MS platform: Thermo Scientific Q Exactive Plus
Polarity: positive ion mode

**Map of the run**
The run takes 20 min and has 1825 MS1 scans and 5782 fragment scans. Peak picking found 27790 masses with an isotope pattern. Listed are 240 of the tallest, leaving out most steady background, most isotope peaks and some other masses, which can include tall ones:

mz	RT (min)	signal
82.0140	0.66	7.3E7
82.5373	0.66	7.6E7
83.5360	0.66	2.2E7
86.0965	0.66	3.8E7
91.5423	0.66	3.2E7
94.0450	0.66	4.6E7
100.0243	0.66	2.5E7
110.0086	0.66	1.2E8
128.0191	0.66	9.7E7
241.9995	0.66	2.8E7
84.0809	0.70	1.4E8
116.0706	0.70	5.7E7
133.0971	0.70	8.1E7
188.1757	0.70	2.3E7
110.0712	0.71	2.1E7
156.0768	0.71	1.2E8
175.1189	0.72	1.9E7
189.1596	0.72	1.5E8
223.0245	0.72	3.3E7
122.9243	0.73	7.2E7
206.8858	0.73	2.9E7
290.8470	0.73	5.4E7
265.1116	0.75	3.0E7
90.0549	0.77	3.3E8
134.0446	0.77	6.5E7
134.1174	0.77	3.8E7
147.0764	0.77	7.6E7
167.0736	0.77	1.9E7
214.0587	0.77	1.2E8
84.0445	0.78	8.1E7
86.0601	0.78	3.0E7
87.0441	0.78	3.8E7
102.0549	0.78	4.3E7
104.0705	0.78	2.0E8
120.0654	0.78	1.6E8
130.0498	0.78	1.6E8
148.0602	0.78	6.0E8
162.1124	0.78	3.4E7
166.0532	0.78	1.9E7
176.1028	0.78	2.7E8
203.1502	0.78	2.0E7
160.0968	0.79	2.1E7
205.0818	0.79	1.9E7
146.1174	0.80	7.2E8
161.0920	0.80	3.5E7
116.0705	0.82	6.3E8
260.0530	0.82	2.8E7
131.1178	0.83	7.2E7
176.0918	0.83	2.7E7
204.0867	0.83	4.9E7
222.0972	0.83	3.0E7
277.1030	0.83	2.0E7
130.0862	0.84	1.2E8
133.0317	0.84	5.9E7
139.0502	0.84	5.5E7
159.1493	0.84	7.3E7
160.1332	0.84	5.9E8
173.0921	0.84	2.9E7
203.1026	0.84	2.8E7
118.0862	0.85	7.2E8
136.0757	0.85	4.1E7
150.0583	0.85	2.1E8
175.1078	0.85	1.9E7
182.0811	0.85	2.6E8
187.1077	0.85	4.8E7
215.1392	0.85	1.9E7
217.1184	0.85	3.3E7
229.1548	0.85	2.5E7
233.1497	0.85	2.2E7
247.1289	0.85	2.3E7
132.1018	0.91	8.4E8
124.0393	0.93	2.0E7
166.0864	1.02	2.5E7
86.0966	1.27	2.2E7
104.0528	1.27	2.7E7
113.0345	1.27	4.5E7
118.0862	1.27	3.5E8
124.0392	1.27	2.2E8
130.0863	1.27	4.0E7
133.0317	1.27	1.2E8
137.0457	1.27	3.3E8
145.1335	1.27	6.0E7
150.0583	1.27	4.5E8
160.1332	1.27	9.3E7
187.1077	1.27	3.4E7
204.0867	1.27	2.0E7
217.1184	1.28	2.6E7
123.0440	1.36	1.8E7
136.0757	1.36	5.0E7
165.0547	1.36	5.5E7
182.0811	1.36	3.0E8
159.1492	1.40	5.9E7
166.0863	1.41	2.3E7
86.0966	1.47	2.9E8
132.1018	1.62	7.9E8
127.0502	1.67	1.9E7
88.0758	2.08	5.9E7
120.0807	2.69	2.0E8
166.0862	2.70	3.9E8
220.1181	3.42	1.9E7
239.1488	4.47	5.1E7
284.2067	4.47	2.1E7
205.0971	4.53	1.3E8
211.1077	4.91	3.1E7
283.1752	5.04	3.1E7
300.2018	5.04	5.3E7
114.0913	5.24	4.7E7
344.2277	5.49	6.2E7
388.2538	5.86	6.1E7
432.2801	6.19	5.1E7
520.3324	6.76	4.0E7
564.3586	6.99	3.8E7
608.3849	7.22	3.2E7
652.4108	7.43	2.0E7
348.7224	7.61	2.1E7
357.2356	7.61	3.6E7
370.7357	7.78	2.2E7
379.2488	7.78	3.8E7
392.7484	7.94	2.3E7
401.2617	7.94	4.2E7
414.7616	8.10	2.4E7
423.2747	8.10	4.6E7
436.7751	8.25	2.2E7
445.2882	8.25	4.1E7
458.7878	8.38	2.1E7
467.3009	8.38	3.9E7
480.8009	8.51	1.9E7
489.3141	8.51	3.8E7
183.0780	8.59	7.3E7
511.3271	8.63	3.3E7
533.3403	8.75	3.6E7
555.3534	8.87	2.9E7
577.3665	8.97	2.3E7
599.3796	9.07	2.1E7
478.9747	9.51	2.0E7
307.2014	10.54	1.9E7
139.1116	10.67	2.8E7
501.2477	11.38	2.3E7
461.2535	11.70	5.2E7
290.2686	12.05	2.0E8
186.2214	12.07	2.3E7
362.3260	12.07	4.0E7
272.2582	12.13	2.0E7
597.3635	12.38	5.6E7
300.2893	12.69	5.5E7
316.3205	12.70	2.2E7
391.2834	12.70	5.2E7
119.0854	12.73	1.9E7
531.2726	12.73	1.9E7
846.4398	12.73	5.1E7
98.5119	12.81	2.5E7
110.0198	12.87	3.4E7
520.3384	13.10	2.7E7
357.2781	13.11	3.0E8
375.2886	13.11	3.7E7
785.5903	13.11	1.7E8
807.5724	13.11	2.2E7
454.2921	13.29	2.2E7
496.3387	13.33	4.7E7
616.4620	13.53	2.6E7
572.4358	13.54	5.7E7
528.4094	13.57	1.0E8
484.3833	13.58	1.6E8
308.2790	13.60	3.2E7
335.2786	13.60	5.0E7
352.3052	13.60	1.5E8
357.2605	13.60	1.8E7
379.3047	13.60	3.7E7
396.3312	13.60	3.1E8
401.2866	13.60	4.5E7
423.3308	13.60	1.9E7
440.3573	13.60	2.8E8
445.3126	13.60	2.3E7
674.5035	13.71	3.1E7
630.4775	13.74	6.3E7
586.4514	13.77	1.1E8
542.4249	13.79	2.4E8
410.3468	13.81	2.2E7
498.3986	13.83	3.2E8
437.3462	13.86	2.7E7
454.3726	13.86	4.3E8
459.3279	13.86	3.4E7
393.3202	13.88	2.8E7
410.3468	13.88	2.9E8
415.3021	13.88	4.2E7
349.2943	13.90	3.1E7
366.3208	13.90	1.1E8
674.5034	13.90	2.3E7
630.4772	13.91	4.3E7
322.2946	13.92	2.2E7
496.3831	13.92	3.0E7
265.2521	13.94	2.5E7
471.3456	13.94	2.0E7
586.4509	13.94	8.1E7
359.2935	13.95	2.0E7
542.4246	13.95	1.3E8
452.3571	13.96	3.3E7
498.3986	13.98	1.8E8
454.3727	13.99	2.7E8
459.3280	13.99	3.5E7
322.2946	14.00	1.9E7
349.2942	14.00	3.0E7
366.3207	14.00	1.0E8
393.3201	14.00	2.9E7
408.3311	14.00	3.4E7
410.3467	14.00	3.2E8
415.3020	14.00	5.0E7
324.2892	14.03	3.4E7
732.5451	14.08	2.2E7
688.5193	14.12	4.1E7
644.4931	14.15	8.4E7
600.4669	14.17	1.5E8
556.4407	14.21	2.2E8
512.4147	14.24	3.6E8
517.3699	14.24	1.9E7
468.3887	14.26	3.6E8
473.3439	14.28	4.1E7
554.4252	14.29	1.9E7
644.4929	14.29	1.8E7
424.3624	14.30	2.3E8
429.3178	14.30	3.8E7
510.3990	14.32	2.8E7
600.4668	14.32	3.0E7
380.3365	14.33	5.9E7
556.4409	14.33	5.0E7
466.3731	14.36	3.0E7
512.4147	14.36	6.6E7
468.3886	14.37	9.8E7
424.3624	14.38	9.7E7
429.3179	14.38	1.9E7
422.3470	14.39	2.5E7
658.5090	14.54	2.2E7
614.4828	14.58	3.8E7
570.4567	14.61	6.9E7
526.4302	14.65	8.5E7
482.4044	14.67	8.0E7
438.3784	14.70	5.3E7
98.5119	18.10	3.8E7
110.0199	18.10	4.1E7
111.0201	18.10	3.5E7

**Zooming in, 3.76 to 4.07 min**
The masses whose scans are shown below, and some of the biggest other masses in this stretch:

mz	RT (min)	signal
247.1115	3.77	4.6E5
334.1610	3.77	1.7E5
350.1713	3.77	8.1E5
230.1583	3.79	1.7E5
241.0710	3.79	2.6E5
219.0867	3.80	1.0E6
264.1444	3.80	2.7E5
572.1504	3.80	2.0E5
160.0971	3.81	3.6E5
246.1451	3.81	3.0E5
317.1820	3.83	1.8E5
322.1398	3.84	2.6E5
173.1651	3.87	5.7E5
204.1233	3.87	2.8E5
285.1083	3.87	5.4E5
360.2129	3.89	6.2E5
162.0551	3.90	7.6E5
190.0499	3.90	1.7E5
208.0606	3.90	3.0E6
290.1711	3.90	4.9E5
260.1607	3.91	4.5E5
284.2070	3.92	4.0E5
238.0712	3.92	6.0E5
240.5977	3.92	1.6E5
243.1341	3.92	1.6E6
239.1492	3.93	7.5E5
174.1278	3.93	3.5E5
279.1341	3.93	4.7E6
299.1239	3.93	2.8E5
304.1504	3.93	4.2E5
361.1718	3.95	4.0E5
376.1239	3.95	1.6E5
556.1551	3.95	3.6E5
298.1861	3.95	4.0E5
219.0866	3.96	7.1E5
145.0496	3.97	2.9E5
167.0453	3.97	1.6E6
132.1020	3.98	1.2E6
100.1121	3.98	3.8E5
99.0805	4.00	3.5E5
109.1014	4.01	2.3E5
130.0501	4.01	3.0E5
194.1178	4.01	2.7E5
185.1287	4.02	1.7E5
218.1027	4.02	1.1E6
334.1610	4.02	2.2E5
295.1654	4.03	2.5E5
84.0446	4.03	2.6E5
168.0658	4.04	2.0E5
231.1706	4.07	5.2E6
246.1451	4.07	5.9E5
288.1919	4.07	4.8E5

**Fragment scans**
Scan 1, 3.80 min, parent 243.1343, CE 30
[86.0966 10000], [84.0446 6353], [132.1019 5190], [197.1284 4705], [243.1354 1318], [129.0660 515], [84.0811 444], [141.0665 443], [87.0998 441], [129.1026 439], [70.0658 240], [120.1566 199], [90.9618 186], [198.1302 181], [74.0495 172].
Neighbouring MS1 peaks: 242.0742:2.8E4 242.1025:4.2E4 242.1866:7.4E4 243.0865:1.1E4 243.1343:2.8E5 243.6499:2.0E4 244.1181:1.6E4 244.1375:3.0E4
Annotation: Ion formula C11H19N2O4+; adduct and structure open.
Fragment ions: 84.0446 = C4H6NO+ | 84.0811 = C5H10N+ | 86.0966 = C5H12N+ | 129.0660 = C5H9N2O2+ | 129.1026 = C6H13N2O+ | 132.1019 = C6H14NO2+ | 141.0665 = C6H9N2O2+ | 197.1284 = C10H17N2O2+ loss of CH2O2 | 243.1354 = precursor

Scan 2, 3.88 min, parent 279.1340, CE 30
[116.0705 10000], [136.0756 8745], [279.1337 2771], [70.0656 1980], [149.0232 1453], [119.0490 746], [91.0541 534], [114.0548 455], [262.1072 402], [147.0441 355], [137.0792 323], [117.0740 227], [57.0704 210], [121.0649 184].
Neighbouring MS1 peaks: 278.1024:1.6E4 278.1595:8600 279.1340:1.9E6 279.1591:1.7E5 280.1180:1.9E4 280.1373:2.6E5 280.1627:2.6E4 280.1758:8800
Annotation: tyrosyl-proline, C14H18N2O4, [M+H]+, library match (level 2). SMILES NC(Cc1ccc(O)cc1)C(=O)N1CCCC1C(=O)O A positional isomer or stereoisomer could give the same spectrum. (Organic acids and derivatives > Carboxylic acids and derivatives).
Fragment ions: 70.0656 = C4H8N+ pyrrolinium (proline/pyrrolidine immonium) | 91.0541 = C7H7+ benzyl/tropylium | 114.0548 = C5H8NO2+ (piece *N1CCCC1C(=O)O) | 116.0705 = C5H10NO2+ (piece *N1CCCC1C(=O)O) | 119.0490 = C8H7O+ | 136.0756 = C8H10NO+ tyrosine immonium | 147.0441 = C9H7O2+ | 149.0232 = C8H5O3+ | 262.1072 = C14H16NO4+ loss of NH3 | 279.1337 = precursor

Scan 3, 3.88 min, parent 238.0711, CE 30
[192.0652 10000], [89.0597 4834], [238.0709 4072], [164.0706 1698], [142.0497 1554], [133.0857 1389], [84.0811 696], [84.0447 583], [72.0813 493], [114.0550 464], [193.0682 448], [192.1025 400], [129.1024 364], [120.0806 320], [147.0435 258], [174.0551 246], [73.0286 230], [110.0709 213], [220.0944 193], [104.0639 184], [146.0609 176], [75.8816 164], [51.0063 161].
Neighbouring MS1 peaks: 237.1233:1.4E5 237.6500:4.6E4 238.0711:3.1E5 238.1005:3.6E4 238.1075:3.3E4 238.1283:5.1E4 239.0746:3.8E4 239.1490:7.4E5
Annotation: Ion C11H12NO5+, likely [M+H]+ of C11H11NO5; structure open.
Fragment ions: 84.0447 = C4H6NO+ | 114.0550 = C5H8NO2+ | 142.0497 = C6H8NO3+ loss of C5H4O2 | 164.0706 = C9H10NO2+ loss of C2H2O3 | 192.0652 = C10H10NO3+ loss of CH2O2 | 238.0709 = precursor

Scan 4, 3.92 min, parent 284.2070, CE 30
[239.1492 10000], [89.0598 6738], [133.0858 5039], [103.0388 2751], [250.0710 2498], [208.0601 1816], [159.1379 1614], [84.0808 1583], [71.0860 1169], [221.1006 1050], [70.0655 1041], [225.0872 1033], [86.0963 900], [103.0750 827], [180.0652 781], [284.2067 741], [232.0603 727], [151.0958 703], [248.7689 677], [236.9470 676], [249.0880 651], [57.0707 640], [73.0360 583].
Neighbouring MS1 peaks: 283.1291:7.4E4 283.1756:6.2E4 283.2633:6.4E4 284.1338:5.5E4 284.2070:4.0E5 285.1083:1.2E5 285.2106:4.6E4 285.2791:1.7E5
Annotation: Ion C12H30NO6+, likely [M+NH4]+ of C12H26O6; structure open. This scan alone may not settle the call.
Structure candidates for C12H26O6 [M+NH4]+, most likely first: 3,6,9,12,15-Pentaoxaheptadecan-1-ol, CCOCCOCCOCCOCCOCCO (0.49) | none of these (0.51)
Fragment ions: 57.0707 = C4H9+ | 71.0860 = C5H11+ | 89.0598 = C4H9O2+ | 103.0388 = C4H7O3+ | 103.0750 = C5H11O2+ | 151.0958 = C6H15O4+ | 159.1379 = C9H19O2+ | 239.1492 = C10H23O6+ loss of C2H7N | 284.2067 = precursor

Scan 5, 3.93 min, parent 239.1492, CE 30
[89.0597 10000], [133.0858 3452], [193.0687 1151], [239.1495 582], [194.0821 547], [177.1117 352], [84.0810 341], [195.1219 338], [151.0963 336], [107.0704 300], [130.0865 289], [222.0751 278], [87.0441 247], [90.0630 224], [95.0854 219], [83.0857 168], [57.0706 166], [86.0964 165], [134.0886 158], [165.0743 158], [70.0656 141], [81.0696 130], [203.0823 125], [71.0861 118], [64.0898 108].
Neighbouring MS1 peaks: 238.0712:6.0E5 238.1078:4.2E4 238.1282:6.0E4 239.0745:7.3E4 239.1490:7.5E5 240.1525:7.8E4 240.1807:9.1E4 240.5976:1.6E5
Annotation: Likely pentaethylene glycol, OCCOCCOCCOCCOCCO (C10H22O6, [M+H]+). Class: Organooxygen compounds.
Structure candidates for C10H22O6 [M+H]+, most likely first: pentaethylene glycol, OCCOCCOCCOCCOCCO (0.82) | none of these (0.18)
Fragment ions: 89.0597 = C4H9O2+ (piece *CCOCCO) | 239.1495 = precursor

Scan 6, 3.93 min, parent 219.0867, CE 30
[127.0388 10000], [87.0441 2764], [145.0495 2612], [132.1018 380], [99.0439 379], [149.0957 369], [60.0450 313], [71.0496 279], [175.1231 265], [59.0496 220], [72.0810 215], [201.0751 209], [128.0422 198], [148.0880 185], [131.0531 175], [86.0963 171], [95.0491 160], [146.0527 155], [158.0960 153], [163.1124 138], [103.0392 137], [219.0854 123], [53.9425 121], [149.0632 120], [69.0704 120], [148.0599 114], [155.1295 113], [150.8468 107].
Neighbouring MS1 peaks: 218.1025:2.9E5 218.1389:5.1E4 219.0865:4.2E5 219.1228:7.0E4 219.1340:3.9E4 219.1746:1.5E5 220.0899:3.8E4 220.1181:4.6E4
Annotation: Best ion formula, uncertain: C9H15O6+.
Fragment ions: 87.0441 = C4H7O2+ | 127.0388 = C6H7O3+ loss of C3H8O3 | 145.0495 = C6H9O4+ loss of C3H6O2 | 219.0854 = precursor

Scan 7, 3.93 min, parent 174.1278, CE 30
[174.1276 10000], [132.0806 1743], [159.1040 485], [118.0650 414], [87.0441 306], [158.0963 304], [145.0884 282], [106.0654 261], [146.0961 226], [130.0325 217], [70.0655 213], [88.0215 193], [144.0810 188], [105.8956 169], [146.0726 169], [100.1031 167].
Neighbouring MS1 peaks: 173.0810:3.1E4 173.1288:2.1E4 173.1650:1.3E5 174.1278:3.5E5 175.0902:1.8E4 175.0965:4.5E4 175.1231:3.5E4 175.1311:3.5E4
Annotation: Tentatively 2,2,4-Trimethyl-1,2-dihydroquinoline, CC1=CC(C)(C)Nc2ccccc21 (C12H15N, [M+H]+). Class: Quinolines and derivatives.
Structure candidates for C12H15N [M+H]+, most likely first: 2,2,4-Trimethyl-1,2-dihydroquinoline, CC1=CC(C)(C)Nc2ccccc21 (0.64) | none of these (0.36)
Fragment ions: 70.0655 = C4H8N+ | 106.0654 = C7H8N+ loss of C5H8 | 118.0650 = C8H8N+ loss of C4H8 | 132.0806 = C9H10N+ loss of C3H6 | 144.0810 = C10H10N+ loss of C2H6 | 145.0884 = C10H11N+• | 146.0961 = C10H12N+ loss of C2H4 | 158.0963 = C11H12N+ loss of CH4 | 159.1040 = C11H13N+• | 174.1276 = precursor

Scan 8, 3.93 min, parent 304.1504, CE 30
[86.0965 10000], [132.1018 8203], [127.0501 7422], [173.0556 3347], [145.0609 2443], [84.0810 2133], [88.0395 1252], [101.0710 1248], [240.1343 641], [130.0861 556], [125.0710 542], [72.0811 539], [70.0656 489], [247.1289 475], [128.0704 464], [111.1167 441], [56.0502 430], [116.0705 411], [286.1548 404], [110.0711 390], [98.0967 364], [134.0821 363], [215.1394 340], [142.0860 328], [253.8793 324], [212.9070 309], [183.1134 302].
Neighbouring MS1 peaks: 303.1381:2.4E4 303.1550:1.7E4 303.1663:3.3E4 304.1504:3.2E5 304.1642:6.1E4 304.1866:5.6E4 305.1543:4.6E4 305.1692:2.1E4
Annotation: Ion C12H22N3O6+, likely [M+H]+ of C12H21N3O6; structure open.
Structure candidates for C12H21N3O6 [M+H]+, most likely first: Gly-Asp-Leu, CC(C)CC(NC(=O)C(CC(=O)O)NC(=O)CN)C(=O)O (0.11) | Gly-Asp-Ile, CCC(C)C(NC(=O)C(CC(=O)O)NC(=O)CN)C(=O)O (0.11) | none of these (0.78)
Fragment ions: 56.0502 = C3H6N+ | 70.0656 = C4H8N+ | 72.0811 = C4H10N+ | 84.0810 = C5H10N+ | 86.0965 = C5H12N+ | 88.0395 = C3H6NO2+ | 101.0710 = C4H9N2O+ | 111.1167 = C8H15+ | 116.0705 = C5H10NO2+ | 125.0710 = C6H9N2O+ | 127.0501 = C5H7N2O2+ | 128.0704 = C6H10NO2+ | 130.0861 = C6H12NO2+ | 132.1018 = C6H14NO2+ | 145.0609 = C5H9N2O3+ | 173.0556 = C6H9N2O4+ | 240.1343 = C11H18N3O3+ loss of CH2O2 + H2O | 247.1289 = C10H19N2O5+ loss of C2H3NO

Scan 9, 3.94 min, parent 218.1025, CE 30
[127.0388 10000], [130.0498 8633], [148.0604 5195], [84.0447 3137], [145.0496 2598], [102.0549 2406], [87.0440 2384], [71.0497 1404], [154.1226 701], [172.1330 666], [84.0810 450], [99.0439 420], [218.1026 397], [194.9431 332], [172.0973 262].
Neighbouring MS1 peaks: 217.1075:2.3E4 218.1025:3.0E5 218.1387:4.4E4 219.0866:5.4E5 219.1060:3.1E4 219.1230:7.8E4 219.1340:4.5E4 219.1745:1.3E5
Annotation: Ion C9H16NO5+, likely [M+H]+ of C9H15NO5; structure open. Class: Carboxylic acids and derivatives.
Structure candidates for C9H15NO5 [M+H]+, most likely first: 2-(butanoylamino)pentanedioic acid, CCCC(=O)NC(CCC(=O)O)C(=O)O (0.41) | none of these (0.59)
Fragment ions: 71.0497 = C4H7O+ | 84.0447 = C4H6NO+ | 84.0810 = C5H10N+ | 87.0440 = C4H7O2+ | 99.0439 = C5H7O2+ | 102.0549 = C4H8NO2+ | 127.0388 = C6H7O3+ loss of C3H9NO2 | 130.0498 = C5H8NO3+ loss of C4H8O2 | 145.0496 = C6H9O4+ loss of C3H7NO | 148.0604 = C5H10NO4+ loss of C4H6O | 218.1026 = precursor

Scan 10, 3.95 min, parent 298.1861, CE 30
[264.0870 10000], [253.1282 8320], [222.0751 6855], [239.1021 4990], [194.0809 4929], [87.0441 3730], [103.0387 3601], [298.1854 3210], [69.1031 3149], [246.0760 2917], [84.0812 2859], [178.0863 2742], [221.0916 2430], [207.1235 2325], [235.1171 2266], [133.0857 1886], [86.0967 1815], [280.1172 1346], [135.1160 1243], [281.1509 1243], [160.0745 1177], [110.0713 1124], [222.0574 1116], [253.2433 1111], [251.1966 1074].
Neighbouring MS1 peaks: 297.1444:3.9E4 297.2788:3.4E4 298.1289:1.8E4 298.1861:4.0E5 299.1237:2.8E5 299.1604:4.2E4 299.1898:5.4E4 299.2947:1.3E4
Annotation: Ion formula C12H28NO7+; adduct and structure open. This scan alone may not settle the call.

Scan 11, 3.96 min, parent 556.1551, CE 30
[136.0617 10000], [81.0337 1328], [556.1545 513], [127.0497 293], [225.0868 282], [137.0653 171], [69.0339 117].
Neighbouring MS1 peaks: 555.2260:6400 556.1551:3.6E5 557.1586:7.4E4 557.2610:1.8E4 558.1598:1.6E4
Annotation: Ion formula C20H27N7O10P+; adduct and structure open.
Fragment ions: 81.0337 = C5H5O+ | 136.0617 = C5H6N5+ | 556.1545 = precursor

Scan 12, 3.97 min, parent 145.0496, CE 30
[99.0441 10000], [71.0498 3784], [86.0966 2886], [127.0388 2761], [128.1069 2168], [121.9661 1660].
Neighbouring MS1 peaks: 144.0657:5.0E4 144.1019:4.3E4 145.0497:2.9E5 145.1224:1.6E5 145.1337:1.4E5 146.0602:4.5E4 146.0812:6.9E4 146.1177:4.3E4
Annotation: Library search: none. No confident formula. Mass differences fit CH2O2 to 99.0441, C2H2O3 to 71.0498. Small ions: 127.0388 C6H7O3+, 99.0441 C5H7O2+, 71.0498 C4H7O+. The spectrum may be mixed.

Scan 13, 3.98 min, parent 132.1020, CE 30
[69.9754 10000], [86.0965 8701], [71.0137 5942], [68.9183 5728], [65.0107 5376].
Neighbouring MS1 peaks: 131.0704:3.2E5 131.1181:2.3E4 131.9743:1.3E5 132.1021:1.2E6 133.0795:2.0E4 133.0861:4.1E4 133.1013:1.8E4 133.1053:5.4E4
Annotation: Ion formula C6H14NO2+; adduct and structure open. May be an in-source fragment. Much of the strong signal is not assigned to this ion.

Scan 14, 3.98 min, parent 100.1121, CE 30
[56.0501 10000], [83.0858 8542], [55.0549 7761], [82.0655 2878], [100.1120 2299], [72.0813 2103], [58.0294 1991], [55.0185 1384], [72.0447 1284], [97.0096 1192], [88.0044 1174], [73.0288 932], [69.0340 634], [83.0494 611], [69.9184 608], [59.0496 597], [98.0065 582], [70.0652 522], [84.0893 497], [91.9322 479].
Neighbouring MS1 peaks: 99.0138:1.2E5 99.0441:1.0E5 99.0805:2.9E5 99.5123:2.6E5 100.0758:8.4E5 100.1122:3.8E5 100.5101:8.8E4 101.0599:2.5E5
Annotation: Ion formula C6H14N+; adduct and structure open. This scan alone may not settle the call. The spectrum may be mixed.
Fragment ions: 55.0549 = C4H7+ loss of C2H7N | 56.0501 = C3H6N+ loss of C3H8 | 70.0652 = C4H8N+ loss of C2H6 | 72.0813 = C4H10N+ loss of C2H4 | 83.0858 = C6H11+ loss of NH3 | 100.1120 = precursor

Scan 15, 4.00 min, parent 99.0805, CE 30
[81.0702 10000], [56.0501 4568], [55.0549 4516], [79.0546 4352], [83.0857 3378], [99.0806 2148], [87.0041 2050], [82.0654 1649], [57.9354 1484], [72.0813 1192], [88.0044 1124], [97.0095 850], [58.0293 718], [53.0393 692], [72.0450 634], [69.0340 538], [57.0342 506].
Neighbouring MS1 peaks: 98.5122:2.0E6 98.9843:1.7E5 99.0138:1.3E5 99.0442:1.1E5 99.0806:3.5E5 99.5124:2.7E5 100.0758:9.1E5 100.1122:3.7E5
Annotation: Ion C6H11O+, likely [M+H]+ of C6H10O; structure open. The spectrum may be mixed.

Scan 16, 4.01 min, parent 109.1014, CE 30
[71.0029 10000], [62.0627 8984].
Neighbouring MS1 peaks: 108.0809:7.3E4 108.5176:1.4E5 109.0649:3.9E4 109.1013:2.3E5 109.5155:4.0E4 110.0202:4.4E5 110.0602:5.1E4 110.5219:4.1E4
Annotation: Best ion formula, uncertain: C8H13+. May be an in-source fragment. Much of the strong signal is not assigned to this ion. The spectrum may be mixed.

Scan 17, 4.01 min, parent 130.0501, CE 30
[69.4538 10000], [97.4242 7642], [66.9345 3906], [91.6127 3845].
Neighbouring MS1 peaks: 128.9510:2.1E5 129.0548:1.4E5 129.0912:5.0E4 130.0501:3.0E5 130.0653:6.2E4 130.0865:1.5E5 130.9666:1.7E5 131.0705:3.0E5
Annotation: Ion formula C5H8NO3+; adduct and structure open. May be an in-source fragment. Much of the strong signal is not assigned to this ion. The spectrum may be mixed.

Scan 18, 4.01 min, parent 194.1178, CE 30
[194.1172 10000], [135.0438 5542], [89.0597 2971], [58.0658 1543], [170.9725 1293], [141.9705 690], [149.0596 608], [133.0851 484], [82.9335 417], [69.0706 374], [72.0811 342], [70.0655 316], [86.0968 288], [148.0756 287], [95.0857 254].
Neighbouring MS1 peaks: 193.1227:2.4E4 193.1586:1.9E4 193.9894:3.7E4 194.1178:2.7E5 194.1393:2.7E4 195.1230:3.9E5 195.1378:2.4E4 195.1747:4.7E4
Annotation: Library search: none. No confident formula. Mass differences fit C2H7N to 149.0596, C3H9N to 135.0438. Small ions: 89.0597 C4H9O2+, 86.0968 C5H12N+, 72.0811 C4H10N+, 70.0655 C4H8N+, 69.0706 C5H9+, 58.0658 C3H8N+.

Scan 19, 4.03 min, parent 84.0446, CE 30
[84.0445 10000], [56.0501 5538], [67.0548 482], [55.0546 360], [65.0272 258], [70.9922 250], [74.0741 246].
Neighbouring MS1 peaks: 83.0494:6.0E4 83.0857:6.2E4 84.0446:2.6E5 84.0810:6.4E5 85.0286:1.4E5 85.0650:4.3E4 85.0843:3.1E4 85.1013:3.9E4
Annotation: Ion formula C4H6NO+; adduct and structure open. May be an in-source fragment.
Fragment ions: 56.0501 = C3H6N+ loss of CO | 84.0445 = precursor

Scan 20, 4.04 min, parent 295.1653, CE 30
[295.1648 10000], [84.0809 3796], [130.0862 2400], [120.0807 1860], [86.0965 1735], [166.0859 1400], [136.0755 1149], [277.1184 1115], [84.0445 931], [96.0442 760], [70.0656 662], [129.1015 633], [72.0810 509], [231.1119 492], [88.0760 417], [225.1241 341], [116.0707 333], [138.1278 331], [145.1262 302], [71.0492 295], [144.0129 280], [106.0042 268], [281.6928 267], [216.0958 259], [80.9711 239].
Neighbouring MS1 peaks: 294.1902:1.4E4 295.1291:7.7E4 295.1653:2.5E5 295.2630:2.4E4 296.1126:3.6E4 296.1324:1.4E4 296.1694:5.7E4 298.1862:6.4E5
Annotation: Ion C15H23N2O4+, likely [M+H]+ of C15H22N2O4; structure open. Class: Carboxylic acids and derivatives.
Structure candidates for C15H22N2O4 [M+H]+, most likely first: NCCCCC(NC(Cc1ccccc1)C(=O)O)C(=O)O (0.10) | 2-(6-aminohexanoylamino)-3-(4-hydroxyphenyl)propanoic acid, NCCCCCC(=O)NC(Cc1ccc(O)cc1)C(=O)O (0.08) | NCCCCC(NC(=O)CCc1ccc(O)cc1)C(=O)O (in silico) (0.03) | none of these (0.79)
Fragment ions: 70.0656 = C4H8N+ | 71.0492 = C4H7O+ | 72.0810 = C4H10N+ | 84.0445 = C4H6NO+ | 84.0809 = C5H10N+ | 86.0965 = C5H12N+ | 88.0760 = C4H10NO+ | 96.0442 = C5H6NO+ | 116.0707 = C5H10NO2+ | 120.0807 = C8H10N+ | 129.1015 = C6H13N2O+ | 130.0862 = C6H12NO2+ | 136.0755 = C8H10NO+ | 138.1278 = C9H16N+ | 166.0859 = C9H12NO2+ | 225.1241 = C11H17N2O3+ loss of C4H6O | 231.1119 = C13H15N2O2+ | 295.1648 = precursor

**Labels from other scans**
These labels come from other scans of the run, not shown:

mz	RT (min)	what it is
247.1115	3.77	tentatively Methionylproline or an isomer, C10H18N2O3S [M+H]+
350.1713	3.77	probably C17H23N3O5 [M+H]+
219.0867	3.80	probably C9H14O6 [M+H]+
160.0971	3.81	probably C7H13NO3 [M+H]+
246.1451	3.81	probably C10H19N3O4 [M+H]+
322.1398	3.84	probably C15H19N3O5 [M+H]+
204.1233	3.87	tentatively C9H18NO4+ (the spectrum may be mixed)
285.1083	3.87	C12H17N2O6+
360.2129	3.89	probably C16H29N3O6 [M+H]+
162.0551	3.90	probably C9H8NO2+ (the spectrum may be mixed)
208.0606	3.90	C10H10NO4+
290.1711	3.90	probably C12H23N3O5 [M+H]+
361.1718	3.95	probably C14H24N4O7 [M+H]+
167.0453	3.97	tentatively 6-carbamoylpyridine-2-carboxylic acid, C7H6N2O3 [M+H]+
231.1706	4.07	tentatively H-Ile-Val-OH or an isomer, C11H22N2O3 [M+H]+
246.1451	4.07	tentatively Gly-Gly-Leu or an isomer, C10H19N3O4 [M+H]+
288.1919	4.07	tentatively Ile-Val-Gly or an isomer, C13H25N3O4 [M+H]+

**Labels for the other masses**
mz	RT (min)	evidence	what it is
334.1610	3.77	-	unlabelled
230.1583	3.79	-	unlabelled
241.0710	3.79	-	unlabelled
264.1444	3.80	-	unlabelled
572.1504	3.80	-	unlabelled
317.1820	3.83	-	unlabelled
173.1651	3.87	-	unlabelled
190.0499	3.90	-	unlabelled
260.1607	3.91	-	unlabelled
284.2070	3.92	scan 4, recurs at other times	probably C12H26O6 [M+NH4]+ (perhaps background, or a peak's tail)
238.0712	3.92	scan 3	probably C11H11NO5 [M+H]+
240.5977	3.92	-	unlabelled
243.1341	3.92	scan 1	C11H19N2O4+
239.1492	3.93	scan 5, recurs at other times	likely pentaethylene glycol, C10H22O6 [M+H]+, usually a lab contaminant (perhaps background, or a peak's tail)
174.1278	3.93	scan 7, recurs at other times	tentatively 2,2,4-Trimethyl-1,2-dihydroquinoline, C12H15N [M+H]+, usually a lab contaminant (perhaps background, or a peak's tail)
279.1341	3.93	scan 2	putatively tyrosyl-proline, C14H18N2O4 [M+H]+
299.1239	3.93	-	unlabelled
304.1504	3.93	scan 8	probably C12H21N3O6 [M+H]+
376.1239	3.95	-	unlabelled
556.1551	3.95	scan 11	C20H27N7O10P+
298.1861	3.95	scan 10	probably C12H28NO7+
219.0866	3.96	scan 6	tentatively C9H15O6+
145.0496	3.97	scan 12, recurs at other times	unlabelled (perhaps background, or a peak's tail)
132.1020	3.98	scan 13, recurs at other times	probably C6H14NO2+ (the spectrum may be mixed) (perhaps background, or a peak's tail)
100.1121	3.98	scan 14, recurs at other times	probably C6H14N+ (the spectrum may be mixed) (perhaps background, or a peak's tail)
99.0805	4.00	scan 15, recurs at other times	probably C6H10O [M+H]+ (the spectrum may be mixed) (perhaps background, or a peak's tail)
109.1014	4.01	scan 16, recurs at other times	tentatively C8H13+ (the spectrum may be mixed) (perhaps background, or a peak's tail)
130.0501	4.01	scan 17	probably C5H8NO3+ (the spectrum may be mixed)
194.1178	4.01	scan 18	unlabelled
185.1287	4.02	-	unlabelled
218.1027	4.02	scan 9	probably C9H15NO5 [M+H]+
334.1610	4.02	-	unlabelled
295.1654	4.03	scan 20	probably C15H22N2O4 [M+H]+
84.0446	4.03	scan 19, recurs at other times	C4H6NO+ (perhaps background, or a peak's tail)
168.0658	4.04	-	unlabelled